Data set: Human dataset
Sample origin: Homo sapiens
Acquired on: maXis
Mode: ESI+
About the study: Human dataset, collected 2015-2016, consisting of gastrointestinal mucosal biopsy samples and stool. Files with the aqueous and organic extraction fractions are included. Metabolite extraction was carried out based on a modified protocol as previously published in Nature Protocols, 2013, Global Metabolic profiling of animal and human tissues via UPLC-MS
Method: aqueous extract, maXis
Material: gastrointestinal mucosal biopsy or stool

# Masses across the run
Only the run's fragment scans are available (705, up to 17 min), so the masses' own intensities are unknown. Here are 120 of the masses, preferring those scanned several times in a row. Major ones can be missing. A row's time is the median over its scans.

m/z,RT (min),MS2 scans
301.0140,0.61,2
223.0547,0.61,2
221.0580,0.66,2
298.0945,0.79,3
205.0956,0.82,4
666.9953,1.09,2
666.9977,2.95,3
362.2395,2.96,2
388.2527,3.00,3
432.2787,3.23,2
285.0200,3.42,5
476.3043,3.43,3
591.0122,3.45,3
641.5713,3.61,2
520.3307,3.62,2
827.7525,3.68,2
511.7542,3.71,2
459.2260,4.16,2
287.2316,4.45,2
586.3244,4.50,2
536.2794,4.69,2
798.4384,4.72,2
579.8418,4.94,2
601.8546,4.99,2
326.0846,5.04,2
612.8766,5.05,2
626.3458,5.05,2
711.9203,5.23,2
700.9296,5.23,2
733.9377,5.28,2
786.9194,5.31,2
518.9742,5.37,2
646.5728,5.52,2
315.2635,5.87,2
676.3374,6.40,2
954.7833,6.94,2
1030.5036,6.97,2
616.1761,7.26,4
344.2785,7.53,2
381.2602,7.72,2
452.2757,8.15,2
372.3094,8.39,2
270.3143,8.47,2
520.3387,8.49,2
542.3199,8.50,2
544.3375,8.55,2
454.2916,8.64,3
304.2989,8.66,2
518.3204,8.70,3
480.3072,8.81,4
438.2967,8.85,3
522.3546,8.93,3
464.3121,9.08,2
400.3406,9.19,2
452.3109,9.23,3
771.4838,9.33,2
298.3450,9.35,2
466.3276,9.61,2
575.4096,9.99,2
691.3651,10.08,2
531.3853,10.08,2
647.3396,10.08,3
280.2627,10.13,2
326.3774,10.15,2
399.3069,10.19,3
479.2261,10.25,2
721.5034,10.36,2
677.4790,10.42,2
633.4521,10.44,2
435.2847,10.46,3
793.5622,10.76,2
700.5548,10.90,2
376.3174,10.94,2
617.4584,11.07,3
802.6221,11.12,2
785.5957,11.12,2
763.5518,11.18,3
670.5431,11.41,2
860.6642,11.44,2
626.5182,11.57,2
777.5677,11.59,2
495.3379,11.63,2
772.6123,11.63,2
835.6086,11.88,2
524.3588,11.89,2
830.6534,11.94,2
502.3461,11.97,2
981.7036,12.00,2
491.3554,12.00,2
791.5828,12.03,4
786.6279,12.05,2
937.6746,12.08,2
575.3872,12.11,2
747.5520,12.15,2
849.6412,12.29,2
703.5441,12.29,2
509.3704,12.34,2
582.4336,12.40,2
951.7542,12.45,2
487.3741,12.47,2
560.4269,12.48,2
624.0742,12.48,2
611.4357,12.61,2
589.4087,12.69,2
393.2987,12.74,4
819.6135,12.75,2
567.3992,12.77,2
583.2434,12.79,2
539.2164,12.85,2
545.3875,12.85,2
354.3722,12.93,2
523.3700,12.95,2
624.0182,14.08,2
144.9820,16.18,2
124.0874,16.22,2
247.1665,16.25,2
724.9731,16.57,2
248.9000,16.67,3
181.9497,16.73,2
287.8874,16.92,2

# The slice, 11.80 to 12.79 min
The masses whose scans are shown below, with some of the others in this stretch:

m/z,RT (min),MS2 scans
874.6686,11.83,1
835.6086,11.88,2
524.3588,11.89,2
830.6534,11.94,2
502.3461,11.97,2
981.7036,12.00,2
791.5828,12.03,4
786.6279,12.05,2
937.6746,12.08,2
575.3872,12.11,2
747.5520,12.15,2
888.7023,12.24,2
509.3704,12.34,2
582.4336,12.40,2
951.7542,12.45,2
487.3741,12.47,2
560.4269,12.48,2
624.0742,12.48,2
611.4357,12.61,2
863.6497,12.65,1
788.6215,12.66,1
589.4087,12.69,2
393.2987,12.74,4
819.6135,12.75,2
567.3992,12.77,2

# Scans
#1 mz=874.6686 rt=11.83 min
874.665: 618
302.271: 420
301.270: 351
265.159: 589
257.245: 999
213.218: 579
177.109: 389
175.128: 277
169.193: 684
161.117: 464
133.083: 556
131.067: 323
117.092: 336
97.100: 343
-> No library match. No formula scored well. Fragments with one fitting formula: 117.092 C6H13O2+, 97.100 C7H13+.

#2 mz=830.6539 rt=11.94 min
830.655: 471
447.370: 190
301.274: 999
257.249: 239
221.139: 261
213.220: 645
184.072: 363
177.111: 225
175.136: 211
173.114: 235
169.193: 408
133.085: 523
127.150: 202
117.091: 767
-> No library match. No formula scored well. Fragments with one fitting formula: 169.193 C12H25+.

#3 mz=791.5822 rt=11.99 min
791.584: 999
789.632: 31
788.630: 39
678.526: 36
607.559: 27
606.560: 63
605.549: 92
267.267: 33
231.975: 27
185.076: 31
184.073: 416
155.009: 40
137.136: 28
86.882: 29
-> Ion formula probably C46H81NO7P+. The selected precursor is its M+1 isotope peak. Confidence 0.51.

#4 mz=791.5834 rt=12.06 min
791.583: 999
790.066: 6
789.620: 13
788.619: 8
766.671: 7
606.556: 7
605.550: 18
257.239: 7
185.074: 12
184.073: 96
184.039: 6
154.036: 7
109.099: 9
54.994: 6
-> Ion formula probably C46H81NO7P+. The selected precursor is its M+1 isotope peak. Confidence 0.54.

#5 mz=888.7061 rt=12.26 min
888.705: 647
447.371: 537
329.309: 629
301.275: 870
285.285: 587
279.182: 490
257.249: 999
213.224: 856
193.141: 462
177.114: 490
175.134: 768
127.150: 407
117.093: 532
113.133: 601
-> Ion formula probably C57H94NO6+.

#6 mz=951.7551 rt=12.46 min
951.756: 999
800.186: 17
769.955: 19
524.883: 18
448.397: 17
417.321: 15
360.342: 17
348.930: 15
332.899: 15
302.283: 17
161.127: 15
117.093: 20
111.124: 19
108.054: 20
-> Ion formula probably C55H104N2O8P+. A better scan would help confirm this.

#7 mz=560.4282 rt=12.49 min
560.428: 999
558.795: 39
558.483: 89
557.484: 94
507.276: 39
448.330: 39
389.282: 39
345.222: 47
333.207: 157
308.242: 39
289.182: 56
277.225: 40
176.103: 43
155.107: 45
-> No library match. No formula scored well. Fragments with one fitting formula: 155.107 C9H15O2+.

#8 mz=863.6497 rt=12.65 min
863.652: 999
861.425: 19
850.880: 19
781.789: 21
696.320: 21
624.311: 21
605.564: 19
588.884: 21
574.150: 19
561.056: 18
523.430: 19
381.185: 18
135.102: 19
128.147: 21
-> Ion formula probably C46H92N2O10P+. Another ion of the same compound would help confirm this.

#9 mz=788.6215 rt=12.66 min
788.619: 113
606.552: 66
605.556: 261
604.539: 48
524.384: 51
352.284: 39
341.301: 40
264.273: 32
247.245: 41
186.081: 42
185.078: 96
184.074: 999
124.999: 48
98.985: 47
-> Ion C44H87NO8P+, likely [M+H]+ of C44H86NO8P; structure open. Confidence 0.91.
Fragment ions:
  788.619 C44H87NO8P+ (precursor)
  606.552 C35H77NO4P+ loss of C9H10O4
  124.999 C2H6O4P+

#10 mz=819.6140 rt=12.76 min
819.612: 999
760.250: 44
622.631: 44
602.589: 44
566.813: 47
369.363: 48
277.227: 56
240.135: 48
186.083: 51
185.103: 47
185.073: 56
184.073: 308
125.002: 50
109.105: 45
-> A weak lead: PC 36:2;O, C44H84NO9P, [M+NH4]+. A better scan would help confirm this. Confidence 0.68.
Fragment ions:
  819.612 C44H88N2O9P+ (precursor)
  240.135 C9H23NO4P+
  184.073 C5H15NO4P+

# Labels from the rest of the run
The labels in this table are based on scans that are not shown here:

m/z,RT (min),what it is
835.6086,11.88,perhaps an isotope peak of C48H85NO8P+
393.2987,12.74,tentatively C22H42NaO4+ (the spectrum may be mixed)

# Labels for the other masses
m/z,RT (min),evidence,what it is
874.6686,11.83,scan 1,unknown
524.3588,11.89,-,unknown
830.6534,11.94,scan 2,unknown
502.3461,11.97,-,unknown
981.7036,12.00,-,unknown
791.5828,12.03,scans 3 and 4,perhaps an isotope peak of C46H81NO7P+
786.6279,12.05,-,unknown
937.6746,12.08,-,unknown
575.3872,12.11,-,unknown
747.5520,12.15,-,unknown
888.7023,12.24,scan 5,tentatively C57H94NO6+
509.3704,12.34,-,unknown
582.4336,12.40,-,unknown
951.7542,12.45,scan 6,tentatively C55H104N2O8P+
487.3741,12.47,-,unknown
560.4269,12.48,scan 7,unknown
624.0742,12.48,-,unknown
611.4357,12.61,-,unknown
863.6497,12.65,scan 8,tentatively C46H92N2O10P+
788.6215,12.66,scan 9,probably C44H86NO8P [M+H]+
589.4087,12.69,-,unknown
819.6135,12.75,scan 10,"tentatively PC 36:2;O, C44H84NO9P [M+NH4]+"
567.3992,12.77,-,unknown